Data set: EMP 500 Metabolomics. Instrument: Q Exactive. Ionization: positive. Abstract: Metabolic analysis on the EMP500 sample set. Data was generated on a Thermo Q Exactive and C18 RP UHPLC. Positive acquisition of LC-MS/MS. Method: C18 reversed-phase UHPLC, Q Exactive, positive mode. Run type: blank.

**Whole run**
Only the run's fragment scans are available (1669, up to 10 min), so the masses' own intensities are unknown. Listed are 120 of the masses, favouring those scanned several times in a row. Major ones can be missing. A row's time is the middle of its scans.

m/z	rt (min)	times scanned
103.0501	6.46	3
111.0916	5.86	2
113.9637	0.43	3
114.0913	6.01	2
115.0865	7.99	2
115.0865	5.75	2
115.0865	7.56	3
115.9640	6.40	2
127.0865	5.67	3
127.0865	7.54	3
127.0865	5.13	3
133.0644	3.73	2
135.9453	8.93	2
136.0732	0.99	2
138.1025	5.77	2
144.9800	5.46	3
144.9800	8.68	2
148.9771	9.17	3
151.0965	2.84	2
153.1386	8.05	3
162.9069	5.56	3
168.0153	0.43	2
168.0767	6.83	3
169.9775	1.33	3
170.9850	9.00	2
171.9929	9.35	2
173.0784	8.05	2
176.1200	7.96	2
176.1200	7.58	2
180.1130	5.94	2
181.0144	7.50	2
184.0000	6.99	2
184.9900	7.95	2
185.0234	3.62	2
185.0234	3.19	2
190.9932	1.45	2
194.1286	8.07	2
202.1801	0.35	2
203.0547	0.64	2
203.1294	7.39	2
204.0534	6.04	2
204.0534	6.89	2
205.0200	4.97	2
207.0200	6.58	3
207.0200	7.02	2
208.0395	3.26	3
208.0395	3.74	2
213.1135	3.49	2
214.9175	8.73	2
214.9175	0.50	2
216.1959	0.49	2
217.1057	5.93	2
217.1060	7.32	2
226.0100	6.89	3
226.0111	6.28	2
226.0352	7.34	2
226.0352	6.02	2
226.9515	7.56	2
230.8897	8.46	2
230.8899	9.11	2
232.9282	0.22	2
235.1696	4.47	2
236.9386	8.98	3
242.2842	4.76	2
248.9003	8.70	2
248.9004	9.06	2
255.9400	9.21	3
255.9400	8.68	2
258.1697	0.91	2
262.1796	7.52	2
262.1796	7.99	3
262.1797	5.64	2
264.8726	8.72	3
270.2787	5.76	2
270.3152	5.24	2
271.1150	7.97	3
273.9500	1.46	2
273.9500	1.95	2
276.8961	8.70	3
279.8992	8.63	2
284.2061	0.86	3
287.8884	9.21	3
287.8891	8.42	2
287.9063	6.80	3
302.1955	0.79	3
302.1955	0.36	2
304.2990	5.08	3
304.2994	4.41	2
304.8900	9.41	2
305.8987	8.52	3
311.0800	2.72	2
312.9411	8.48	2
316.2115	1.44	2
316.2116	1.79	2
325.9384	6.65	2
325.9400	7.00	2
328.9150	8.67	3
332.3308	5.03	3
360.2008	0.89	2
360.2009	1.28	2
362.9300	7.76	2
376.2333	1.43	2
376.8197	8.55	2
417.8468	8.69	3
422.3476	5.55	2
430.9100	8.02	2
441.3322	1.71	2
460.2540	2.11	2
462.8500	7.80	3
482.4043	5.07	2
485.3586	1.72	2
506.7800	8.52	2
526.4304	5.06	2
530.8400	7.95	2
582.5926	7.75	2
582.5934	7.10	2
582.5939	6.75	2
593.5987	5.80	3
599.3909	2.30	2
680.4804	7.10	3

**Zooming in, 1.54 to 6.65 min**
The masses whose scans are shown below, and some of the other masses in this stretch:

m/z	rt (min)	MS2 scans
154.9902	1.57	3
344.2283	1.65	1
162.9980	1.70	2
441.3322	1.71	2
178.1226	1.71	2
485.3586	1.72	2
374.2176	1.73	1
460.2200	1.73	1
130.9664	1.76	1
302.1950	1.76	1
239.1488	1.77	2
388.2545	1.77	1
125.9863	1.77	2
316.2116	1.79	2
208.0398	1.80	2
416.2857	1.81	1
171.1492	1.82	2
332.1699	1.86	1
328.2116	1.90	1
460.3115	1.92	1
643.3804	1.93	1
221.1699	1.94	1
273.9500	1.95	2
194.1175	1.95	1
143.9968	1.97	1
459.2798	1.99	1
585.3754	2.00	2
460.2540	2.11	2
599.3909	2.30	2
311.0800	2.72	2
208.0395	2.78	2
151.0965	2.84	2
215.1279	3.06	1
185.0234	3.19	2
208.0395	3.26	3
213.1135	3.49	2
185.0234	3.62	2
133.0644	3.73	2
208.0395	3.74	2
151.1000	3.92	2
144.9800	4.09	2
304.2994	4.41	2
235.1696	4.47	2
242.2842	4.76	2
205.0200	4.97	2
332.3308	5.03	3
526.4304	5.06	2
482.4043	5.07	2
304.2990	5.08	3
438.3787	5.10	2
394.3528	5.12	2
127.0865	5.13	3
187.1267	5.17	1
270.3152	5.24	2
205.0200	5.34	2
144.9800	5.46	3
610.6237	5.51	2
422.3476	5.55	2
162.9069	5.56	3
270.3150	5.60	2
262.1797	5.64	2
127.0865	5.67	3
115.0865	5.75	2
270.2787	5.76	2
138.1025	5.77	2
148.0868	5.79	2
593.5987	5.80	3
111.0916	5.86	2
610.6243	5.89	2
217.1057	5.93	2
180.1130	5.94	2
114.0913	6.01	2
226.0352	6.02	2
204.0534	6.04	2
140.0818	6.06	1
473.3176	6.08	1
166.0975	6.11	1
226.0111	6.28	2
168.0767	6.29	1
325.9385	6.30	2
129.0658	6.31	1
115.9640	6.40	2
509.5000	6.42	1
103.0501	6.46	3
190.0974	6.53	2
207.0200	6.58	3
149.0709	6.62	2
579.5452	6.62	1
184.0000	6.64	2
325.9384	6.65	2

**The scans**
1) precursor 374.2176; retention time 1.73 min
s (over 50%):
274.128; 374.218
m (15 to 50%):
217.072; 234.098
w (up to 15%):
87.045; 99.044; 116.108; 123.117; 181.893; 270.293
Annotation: Ion formula probably C18H32NO7+.
Peak assignments: 374.218 = C18H32NO7+ (precursor) | 274.128 = C12H20NO6+ | 234.098 = C9H16NO6+ | 217.072 = C9H13O6+ | 123.117 = C9H15+ | 116.108 = C6H14NO+ | 99.044 = C5H7O2+ | 87.045 = C4H7O2+

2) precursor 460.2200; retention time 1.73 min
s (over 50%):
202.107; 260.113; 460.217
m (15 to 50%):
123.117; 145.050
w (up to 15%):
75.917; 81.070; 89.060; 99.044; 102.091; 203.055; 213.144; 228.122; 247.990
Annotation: Ion formula probably C21H34NO10+.
Peak assignments: 460.217 = C21H34NO10+ (precursor) | 260.113 = C11H18NO6+ | 228.122 = C11H18NO4+ | 203.055 = C8H11O6+ | 202.107 = C9H16NO4+ | 145.050 = C6H9O4+ | 123.117 = C9H15+ | 102.091 = C5H12NO+ | 99.044 = C5H7O2+ | 89.060 = C4H9O2+ | 81.070 = C6H9+
Candidates for C21H33NO10 [M+H]+, with the chance of each: 0.11 CC1(C)CC(OC(=O)CCC(=O)O)CC(C)(C)N1CCOC(=O)CCC(=O)OCC(=O)O (in silico) | 0.89 none of these

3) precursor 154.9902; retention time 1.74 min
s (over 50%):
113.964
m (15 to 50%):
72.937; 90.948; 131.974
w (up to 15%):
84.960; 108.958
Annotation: Likely inorganic or metal-containing ion.

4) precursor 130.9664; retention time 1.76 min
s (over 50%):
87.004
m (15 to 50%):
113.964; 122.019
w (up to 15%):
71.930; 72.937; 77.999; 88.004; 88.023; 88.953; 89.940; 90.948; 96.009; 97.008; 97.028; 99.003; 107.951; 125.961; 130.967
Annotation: Reads as iron adduct ion (FeC2H5NO2+).

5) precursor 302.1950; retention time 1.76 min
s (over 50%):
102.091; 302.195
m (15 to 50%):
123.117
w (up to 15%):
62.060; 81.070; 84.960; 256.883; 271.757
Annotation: [M+H]+ of C15H27NO5; best candidate, uncertain: CC1(C)CC(OC(=O)CCC(=O)O)CC(C)(C)N1CCO.
Peak assignments: 302.195 = C15H28NO5+ (precursor) | 123.117 = C9H15+ | 102.091 = C5H12NO+ | 81.070 = C6H9+ | 62.060 = C2H8NO+
Candidates for C15H27NO5 [M+H]+, with the chance of each: 0.63 CC1(C)CC(OC(=O)CCC(=O)O)CC(C)(C)N1CCO | 0.05 CC1(C)CC(O)CC(C)(C)N1CCOC(=O)CCC(=O)O | 0.04 CCON1C(C)(C)CC(OC(=O)CCC(=O)O)CC1(C)C | 0.03 CC(O)N1C(C)(C)CC(OC(=O)CCC(=O)O)CC1(C)C | 0.25 none of these

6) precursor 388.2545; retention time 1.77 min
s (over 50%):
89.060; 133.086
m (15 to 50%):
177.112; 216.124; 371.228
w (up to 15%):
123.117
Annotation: [M+NH4]+ of C16H34O9, probably Octaethylene glycol, OCCOCCOCCOCCOCCOCCOCCOCCO. Likely class: Organooxygen compounds.
Peak assignments: 371.228 = C16H35O9+ (loss of NH3) | 177.112 = C8H17O4+ | 133.086 = C6H13O3+ | 89.060 = C4H9O2+
Candidates for C16H34O9 [M+NH4]+, with the chance of each: 0.89 Octaethylene glycol, OCCOCCOCCOCCOCCOCCOCCOCCO | 0.11 none of these

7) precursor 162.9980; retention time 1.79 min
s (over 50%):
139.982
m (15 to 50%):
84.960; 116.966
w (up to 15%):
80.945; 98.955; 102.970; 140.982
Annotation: Likely inorganic or metal-containing ion.

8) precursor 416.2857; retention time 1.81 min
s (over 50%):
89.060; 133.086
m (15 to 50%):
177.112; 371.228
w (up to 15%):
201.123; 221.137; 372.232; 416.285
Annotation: C18H42NO9+; most likely C18H38O9 as [M+NH4]+. No structure assigned.
Peak assignments: 416.285 = C18H42NO9+ (precursor) | 371.228 = C16H35O9+ (loss of C2H7N) | 177.112 = C8H17O4+ | 133.086 = C6H13O3+ | 89.060 = C4H9O2+
Candidates for C18H38O9 [M+NH4]+, with the chance of each: 0.41 3,6,9,12,15,18,21,24-octaoxahexacosan-1-ol, CCOCCOCCOCCOCCOCCOCCOCCOCCO | 0.59 none of these

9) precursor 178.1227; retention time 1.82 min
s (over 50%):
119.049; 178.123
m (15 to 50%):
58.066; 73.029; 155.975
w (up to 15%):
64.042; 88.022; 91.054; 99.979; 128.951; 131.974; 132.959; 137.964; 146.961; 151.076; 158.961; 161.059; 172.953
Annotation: [M]+ of C11H16NO; best candidate, uncertain: trimethyl(phenacyl)azanium, C[N+](C)(C)CC(=O)c1ccccc1.
Peak assignments: 178.123 = C11H16NO+ (precursor) | 119.049 = C8H7O+ (loss of C3H9N) | 91.054 = C7H7+ (loss of C4H9NO) | 58.066 = C3H8N+
Candidates for C11H16NO [M]+, with the chance of each: 0.54 trimethyl(phenacyl)azanium, C[N+](C)(C)CC(=O)c1ccccc1 | 0.46 none of these

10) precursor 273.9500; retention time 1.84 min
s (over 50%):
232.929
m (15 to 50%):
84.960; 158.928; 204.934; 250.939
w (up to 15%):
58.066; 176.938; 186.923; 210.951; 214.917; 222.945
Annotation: Likely inorganic or metal-containing ion.

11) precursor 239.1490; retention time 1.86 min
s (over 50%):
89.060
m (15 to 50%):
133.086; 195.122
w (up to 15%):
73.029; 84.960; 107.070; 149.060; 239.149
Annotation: [M+H]+ of C10H22O6; probably pentaethylene glycol, OCCOCCOCCOCCOCCO or a near isomer. Likely class: Organooxygen compounds.
Peak assignments: 239.149 = C10H23O6+ (precursor) | 195.122 = C8H19O5+ (loss of C2H4O) | 133.086 = C6H13O3+ | 107.070 = C4H11O3+ | 89.060 = C4H9O2+ | 73.029 = C3H5O2+
Candidates for C10H22O6 [M+H]+, with the chance of each: 0.43 pentaethylene glycol, OCCOCCOCCOCCOCCO | 0.57 none of these

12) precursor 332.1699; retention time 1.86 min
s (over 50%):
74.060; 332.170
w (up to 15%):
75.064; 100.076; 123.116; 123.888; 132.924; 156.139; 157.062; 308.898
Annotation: Ion formula probably C15H26NO7+.
Peak assignments: 332.170 = C15H26NO7+ (precursor) | 156.139 = C9H18NO+ | 123.116 = C9H15+ | 100.076 = C5H10NO+ | 74.060 = C3H8NO+

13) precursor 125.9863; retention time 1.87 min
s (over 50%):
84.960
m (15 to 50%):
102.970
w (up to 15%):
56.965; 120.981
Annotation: Reads as calcium adduct ion (CaC3H4NO2+).

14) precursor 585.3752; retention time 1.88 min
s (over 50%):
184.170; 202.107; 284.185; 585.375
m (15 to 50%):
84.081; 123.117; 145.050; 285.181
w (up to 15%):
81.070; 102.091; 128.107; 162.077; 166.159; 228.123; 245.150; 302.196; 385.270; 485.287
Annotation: Ion formula probably C30H53N2O9+. A better scan would help confirm this.
Peak assignments: 585.375 = C30H53N2O9+ (precursor) | 385.270 = C20H37N2O5+ | 302.196 = C15H28NO5+ | 285.181 = C14H25N2O4+ | 284.185 = C15H26NO4+ | 245.150 = C11H21N2O4+ | 228.123 = C11H18NO4+ | 202.107 = C9H16NO4+ | 184.170 = C11H22NO+ | 166.159 = C11H20N+ | 145.050 = C6H9O4+ | 128.107 = C7H14NO+ | 123.117 = C9H15+ | 102.091 = C5H12NO+ | 84.081 = C5H10N+ | 81.070 = C6H9+

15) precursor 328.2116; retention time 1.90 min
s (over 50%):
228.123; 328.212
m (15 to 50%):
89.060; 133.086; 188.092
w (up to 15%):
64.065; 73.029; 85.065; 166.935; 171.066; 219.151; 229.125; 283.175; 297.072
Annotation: Ion formula probably C17H30NO5+.
Peak assignments: 328.212 = C17H30NO5+ (precursor) | 228.123 = C11H18NO4+ | 188.092 = C8H14NO4+ | 171.066 = C8H11O4+ | 85.065 = C5H9O+ | 73.029 = C3H5O2+

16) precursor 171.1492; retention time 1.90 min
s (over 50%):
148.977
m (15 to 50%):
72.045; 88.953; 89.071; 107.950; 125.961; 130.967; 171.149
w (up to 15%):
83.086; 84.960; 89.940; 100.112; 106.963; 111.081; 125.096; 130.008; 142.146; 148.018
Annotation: Ion formula probably C9H19N2O+. Some main peaks are unassigned, so the spectrum may be mixed.

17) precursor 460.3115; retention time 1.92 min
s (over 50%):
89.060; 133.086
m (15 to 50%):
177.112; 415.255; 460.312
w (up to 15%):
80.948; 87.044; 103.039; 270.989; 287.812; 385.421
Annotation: [M+NH4]+ of C20H42O10; best candidate, uncertain: PEG-10EO, CCOCCOCCOCCOCCOCCOCCOCCOCCOCCO. Likely class: Organooxygen compounds.
Peak assignments: 460.312 = C20H46NO10+ (precursor) | 415.255 = C18H39O10+ (loss of C2H7N) | 177.112 = C8H17O4+ | 133.086 = C6H13O3+ | 103.039 = C4H7O3+ | 89.060 = C4H9O2+ | 87.044 = C4H7O2+
Candidates for C20H42O10 [M+NH4]+, with the chance of each: 0.53 PEG-10EO, CCOCCOCCOCCOCCOCCOCCOCCOCCOCCO | 0.47 none of these

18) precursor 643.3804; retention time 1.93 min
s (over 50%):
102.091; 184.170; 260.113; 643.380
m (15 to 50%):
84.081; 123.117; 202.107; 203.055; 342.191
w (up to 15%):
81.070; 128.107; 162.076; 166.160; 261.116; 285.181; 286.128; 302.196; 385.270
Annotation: By mass alone: 166.160 C11H20N+, 123.117 C9H15+, 84.081 C5H10N+, 81.070 C6H9+. Commonly read as 84.081 (lysine or pipecolate immonium), though other structures fit.

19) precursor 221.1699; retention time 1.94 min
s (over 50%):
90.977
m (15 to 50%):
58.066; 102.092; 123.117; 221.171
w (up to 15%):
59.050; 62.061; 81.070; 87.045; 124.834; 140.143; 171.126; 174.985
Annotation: By mass alone: 62.061 C2H8NO+, 59.050 C3H7O+, 58.066 C3H8N+.

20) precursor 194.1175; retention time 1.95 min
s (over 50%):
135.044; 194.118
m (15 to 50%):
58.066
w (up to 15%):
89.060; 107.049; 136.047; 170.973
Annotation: C11H16NO2+; most likely C11H16NO2 as [M]+. No structure assigned.
Peak assignments: 194.118 = C11H16NO2+ (precursor) | 135.044 = C8H7O2+ (loss of C3H9N) | 107.049 = C7H7O+ (loss of C4H9NO) | 58.066 = C3H8N+
Candidates for C11H16NO2 [M]+, with the chance of each: 0.57 (4-carboxyphenyl)methyl-trimethylazanium, C[N+](C)(C)Cc1ccc(C(=O)O)cc1 | 0.06 (3-carboxyphenyl)methyl-trimethylazanium, C[N+](C)(C)Cc1cccc(C(=O)O)c1 | 0.37 none of these

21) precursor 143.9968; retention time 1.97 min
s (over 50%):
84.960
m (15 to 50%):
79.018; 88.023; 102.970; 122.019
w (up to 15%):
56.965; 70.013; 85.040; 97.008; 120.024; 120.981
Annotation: Likely inorganic or metal-containing ion. A better scan would help confirm this.

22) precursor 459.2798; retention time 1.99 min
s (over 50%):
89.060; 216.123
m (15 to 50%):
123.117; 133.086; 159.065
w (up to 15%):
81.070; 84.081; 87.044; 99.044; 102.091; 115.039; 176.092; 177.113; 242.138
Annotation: Composition C20H43O11+; not identified further.
Peak assignments: 177.113 = C8H17O4+ | 159.065 = C7H11O4+ | 133.086 = C6H13O3+ | 123.117 = C9H15+ | 115.039 = C5H7O3+ | 89.060 = C4H9O2+ | 87.044 = C4H7O2+ | 81.070 = C6H9+

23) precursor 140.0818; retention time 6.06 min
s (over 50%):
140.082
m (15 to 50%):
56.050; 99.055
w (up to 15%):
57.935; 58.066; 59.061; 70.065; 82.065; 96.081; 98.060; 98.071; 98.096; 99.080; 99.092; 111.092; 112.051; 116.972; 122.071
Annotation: Composition C6H10N3O+; not identified further.
Peak assignments: 140.082 = C6H10N3O+ (precursor) | 122.071 = C6H8N3+ (loss of H2O) | 112.051 = C4H6N3O+ (loss of C2H4) | 99.055 = C4H7N2O+ (loss of C2H3N) | 98.071 = C4H8N3+ (loss of C2H2O) | 98.060 = C5H8NO+ (loss of CH2N2) | 82.065 = C5H8N+ (loss of CH2N2O) | 70.065 = C4H8N+ (loss of C2H2N2O) | 59.061 = C2H7N2+ (loss of C4H3NO) | 58.066 = C3H8N+ (loss of C3H2N2O) | 56.050 = C3H6N+ (loss of C3H4N2O)

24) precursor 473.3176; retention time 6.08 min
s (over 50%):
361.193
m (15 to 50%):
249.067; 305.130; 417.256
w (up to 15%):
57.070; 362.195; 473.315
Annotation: C29H46O3P+; most likely C29H45O3P as [M+H]+. No structure assigned. Likely class: Benzene and substituted derivatives.
Peak assignments: 473.315 = C29H46O3P+ (precursor) | 417.256 = C25H38O3P+ (loss of C4H8) | 361.193 = C21H30O3P+ | 305.130 = C17H22O3P+ | 249.067 = C13H14O3P+ | 57.070 = C4H9+
Candidates for C29H45O3P [M+H]+, with the chance of each: 0.25 CC(C)(C)c1ccc(OP(C)(=O)Oc2ccc(C(C)(C)C)cc2C(C)(C)C)c(C(C)(C)C)c1 | 0.14 bis(2,4-ditert-butylphenyl) methyl phosphite, COP(Oc1ccc(C(C)(C)C)cc1C(C)(C)C)Oc1ccc(C(C)(C)C)cc1C(C)(C)C | 0.11 Cc1cc(C(C)(C)C)c(OP(O)Oc2ccc(C(C)(C)C)cc2C(C)(C)C)c(C(C)(C)C)c1 | 0.50 none of these

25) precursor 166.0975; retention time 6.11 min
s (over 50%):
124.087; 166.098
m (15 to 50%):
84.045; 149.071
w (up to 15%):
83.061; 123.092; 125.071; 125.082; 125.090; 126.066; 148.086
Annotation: Composition C8H12N3O+; not identified further.
Peak assignments: 166.098 = C8H12N3O+ (precursor) | 149.071 = C8H9N2O+ (loss of NH3) | 148.086 = C8H10N3+ (loss of H2O) | 126.066 = C5H8N3O+ (loss of C3H4) | 125.071 = C6H9N2O+ (loss of C2H3N) | 124.087 = C6H10N3+ (loss of C2H2O) | 84.045 = C4H6NO+ (loss of C4H6N2) | 83.061 = C4H7N2+ (loss of C4H5NO)

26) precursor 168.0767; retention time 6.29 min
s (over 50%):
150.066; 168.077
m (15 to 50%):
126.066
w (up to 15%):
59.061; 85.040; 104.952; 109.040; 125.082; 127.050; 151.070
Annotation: C7H10N3O2+; most likely C7H9N3O2 as [M+H]+. No structure assigned.
Peak assignments: 168.077 = C7H10N3O2+ (precursor) | 150.066 = C7H8N3O+ (loss of H2O) | 127.050 = C5H7N2O2+ (loss of C2H3N) | 126.066 = C5H8N3O+ (loss of C2H2O) | 109.040 = C5H5N2O+ (loss of C2H5NO) | 59.061 = C2H7N2+
Candidates for C7H9N3O2 [M+H]+, with the chance of each: 0.06 N-(6-methoxypyrimidin-4-yl)acetamide, COc1cc(NC(C)=O)ncn1 | 0.04 CC(=O)c1c(N)nc(C)[nH]c1=O (in silico) | 0.03 N-(2-methyl-6-oxo-1H-pyrimidin-4-yl)acetamide, CC(=O)Nc1cc(=O)[nH]c(C)n1 (in silico) | 0.87 none of these

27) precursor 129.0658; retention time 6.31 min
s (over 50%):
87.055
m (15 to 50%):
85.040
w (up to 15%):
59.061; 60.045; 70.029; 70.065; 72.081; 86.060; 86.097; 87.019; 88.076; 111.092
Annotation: Composition C5H9N2O2+; not identified further.
Peak assignments: 87.055 = C3H7N2O+ (loss of C2H2O) | 86.060 = C4H8NO+ (loss of HNCO) | 85.040 = C3H5N2O+ (loss of C2H4O) | 70.065 = C4H8N+ (loss of CHNO2) | 70.029 = C3H4NO+ (loss of C2H5NO) | 60.045 = C2H6NO+ (loss of C3H3NO) | 59.061 = C2H7N2+ (loss of C3H2O2)

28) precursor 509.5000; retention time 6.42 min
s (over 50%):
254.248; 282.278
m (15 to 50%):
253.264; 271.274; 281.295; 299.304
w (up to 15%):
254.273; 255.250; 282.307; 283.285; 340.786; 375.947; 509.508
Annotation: C32H65N2O2+; most likely C32H64N2O2 as [M+H]+. No structure assigned. Likely class: Fatty Acyls.
Peak assignments: 509.508 = C32H65N2O2+ (precursor) | 299.304 = C18H39N2O+ | 282.278 = C18H36NO+ | 281.295 = C18H37N2+ | 271.274 = C16H35N2O+ | 254.248 = C16H32NO+ | 253.264 = C16H33N2+
Candidates for C32H64N2O2 [M+H]+, with the chance of each: 0.50 N-[2-(tetradecanoylamino)ethyl]hexadecanamide, CCCCCCCCCCCCCCCC(=O)NCCNC(=O)CCCCCCCCCCCCC | 0.50 none of these

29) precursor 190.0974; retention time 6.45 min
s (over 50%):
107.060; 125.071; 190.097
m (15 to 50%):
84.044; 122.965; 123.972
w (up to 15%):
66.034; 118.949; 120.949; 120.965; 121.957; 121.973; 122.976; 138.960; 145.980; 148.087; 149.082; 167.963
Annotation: C10H12N3O+; most likely C10H11N3O as [M+H]+. No structure assigned.
Peak assignments: 190.097 = C10H12N3O+ (precursor) | 148.087 = C8H10N3+ (loss of C2H2O) | 125.071 = C6H9N2O+ (loss of C4H3N) | 107.060 = C6H7N2+ (loss of C4H5NO) | 84.044 = C4H6NO+ | 66.034 = C4H4N+
Candidates for C10H11N3O [M+H]+, with the chance of each: 0.20 Cc1cc(C)n2c(=O)cc(C)nc2n1 (in silico) | 0.80 none of these

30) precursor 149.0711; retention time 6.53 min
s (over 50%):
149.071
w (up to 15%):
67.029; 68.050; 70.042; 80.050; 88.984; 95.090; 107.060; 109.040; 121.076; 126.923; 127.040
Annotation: C8H9N2O+; most likely C8H8N2O as [M+H]+. No structure assigned.
Peak assignments: 149.071 = C8H9N2O+ (precursor) | 121.076 = C7H9N2+ (loss of CO) | 109.040 = C5H5N2O+ (loss of C3H4) | 107.060 = C6H7N2+ (loss of C2H2O) | 80.050 = C5H6N+ (loss of C3H3NO) | 68.050 = C4H6N+ (loss of C4H3NO) | 67.029 = C3H3N2+ (loss of C5H6O)

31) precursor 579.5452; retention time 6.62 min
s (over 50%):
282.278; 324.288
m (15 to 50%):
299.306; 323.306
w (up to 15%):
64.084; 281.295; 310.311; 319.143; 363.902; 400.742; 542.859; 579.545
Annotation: C36H71N2O3+; most likely C36H70N2O3 as [M+H]+. No structure assigned. Likely class: Fatty Acyls.
Peak assignments: 579.545 = C36H71N2O3+ (precursor) | 324.288 = C20H38NO2+ | 323.306 = C20H39N2O+ | 310.311 = C20H40NO+ | 299.306 = C18H39N2O+ | 282.278 = C18H36NO+ | 281.295 = C18H37N2+
Candidates for C36H70N2O3 [M+H]+, with the chance of each: 0.22 CCCCCCCCCCCCCCCC(=O)NCCN(C(C)=O)C(=O)CCCCCCCCCCCCCCC (in silico) | 0.78 none of these

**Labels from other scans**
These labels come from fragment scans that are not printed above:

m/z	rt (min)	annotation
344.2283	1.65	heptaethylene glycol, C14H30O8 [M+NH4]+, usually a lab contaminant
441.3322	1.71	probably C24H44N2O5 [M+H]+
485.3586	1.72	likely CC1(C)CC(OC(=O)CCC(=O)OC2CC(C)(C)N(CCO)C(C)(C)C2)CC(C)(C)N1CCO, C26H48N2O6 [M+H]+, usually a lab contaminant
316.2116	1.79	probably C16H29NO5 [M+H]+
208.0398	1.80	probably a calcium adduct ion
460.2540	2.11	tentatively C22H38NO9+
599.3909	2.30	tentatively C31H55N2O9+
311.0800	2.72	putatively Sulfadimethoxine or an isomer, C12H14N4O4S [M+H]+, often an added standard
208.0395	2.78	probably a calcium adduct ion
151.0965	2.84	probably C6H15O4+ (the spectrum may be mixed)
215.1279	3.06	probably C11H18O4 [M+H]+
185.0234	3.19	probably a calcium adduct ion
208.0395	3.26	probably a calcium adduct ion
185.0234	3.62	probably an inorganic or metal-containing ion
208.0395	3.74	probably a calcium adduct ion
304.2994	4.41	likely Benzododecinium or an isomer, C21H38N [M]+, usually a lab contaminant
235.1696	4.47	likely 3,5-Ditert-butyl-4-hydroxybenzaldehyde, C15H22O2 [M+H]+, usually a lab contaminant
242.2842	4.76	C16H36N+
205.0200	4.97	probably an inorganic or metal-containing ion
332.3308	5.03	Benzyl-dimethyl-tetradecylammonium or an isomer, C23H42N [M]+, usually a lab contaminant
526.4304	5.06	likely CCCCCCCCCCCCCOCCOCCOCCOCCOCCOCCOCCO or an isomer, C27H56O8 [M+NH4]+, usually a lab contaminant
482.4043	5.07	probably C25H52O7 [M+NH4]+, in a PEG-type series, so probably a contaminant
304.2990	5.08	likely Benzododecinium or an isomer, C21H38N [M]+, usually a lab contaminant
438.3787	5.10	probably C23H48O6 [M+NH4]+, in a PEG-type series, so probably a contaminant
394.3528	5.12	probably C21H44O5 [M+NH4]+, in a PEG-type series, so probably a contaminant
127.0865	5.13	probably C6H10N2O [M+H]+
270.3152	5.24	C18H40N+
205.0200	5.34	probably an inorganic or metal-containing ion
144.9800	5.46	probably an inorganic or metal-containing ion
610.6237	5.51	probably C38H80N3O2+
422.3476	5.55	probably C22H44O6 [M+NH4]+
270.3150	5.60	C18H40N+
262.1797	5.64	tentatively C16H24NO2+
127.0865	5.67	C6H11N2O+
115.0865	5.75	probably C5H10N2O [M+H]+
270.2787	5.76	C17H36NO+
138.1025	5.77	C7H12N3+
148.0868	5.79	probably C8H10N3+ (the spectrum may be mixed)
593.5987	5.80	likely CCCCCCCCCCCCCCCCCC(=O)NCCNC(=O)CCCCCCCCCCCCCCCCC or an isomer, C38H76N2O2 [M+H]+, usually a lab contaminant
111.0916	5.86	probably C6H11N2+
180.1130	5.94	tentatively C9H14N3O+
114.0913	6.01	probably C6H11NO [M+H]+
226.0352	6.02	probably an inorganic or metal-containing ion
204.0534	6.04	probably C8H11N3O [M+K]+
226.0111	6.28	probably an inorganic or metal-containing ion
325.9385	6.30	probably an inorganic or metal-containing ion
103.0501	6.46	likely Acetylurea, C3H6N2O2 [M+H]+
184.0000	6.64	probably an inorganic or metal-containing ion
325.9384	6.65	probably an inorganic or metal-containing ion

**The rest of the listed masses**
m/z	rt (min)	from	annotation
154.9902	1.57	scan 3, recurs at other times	probably an inorganic or metal-containing ion (perhaps background, or a peak's tail)
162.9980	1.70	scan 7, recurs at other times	probably an inorganic or metal-containing ion (perhaps background, or a peak's tail)
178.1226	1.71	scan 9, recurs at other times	tentatively trimethyl(phenacyl)azanium, C11H16NO [M]+ (perhaps background, or a peak's tail)
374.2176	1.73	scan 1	tentatively C18H32NO7+
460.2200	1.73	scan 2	tentatively C21H34NO10+
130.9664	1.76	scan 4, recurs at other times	probably an iron adduct ion (perhaps background, or a peak's tail)
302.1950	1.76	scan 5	tentatively CC1(C)CC(OC(=O)CCC(=O)O)CC(C)(C)N1CCO, C15H27NO5 [M+H]+, usually a lab contaminant
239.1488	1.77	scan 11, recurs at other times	likely pentaethylene glycol or an isomer, C10H22O6 [M+H]+, usually a lab contaminant (perhaps background, or a peak's tail)
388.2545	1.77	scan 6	likely Octaethylene glycol, C16H34O9 [M+NH4]+, usually a lab contaminant
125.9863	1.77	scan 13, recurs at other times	probably a calcium adduct ion (perhaps background, or a peak's tail)
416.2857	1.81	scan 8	probably C18H38O9 [M+NH4]+
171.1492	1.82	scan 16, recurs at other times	tentatively C9H19N2O+ (the spectrum may be mixed) (perhaps background, or a peak's tail)
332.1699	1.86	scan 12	tentatively C15H26NO7+
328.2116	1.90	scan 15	tentatively C17H30NO5+
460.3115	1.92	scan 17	tentatively PEG-10EO, C20H42O10 [M+NH4]+, usually a lab contaminant
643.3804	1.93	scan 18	unassigned
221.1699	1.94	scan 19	unassigned
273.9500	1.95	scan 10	probably an inorganic or metal-containing ion
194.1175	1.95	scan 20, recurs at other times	probably C11H16NO2 [M]+ (perhaps background, or a peak's tail)
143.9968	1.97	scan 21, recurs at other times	probably an inorganic or metal-containing ion (perhaps background, or a peak's tail)
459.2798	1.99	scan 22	C20H43O11+
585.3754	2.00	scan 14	tentatively C30H53N2O9+
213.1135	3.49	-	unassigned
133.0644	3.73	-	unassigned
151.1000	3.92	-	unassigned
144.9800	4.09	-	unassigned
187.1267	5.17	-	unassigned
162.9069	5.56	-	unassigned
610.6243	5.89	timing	probably [M+NH4]+ of the molecule that gives 593.5987 (C38H76N2O2), usually a lab contaminant
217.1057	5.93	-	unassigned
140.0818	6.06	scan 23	C6H10N3O+
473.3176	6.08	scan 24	probably C29H45O3P [M+H]+
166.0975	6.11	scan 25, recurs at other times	C8H12N3O+ (perhaps background, or a peak's tail)
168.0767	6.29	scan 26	probably C7H9N3O2 [M+H]+
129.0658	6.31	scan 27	C5H9N2O2+
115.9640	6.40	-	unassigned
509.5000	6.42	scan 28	probably C32H64N2O2 [M+H]+
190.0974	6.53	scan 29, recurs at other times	probably C10H11N3O [M+H]+ (perhaps background, or a peak's tail)
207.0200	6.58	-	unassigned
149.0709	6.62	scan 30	probably C8H8N2O [M+H]+
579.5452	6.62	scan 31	probably C36H70N2O3 [M+H]+

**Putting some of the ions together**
- At 5.80 min, 2 masses probably come from one molecule, likely CCCCCCCCCCCCCCCCCC(=O)NCCNC(=O)CCCCCCCCCCCCCCCCC or an isomer (C38H76N2O2), usually a lab contaminant: 593.5987 [M+H]+ and 610.6243 [M+NH4]+.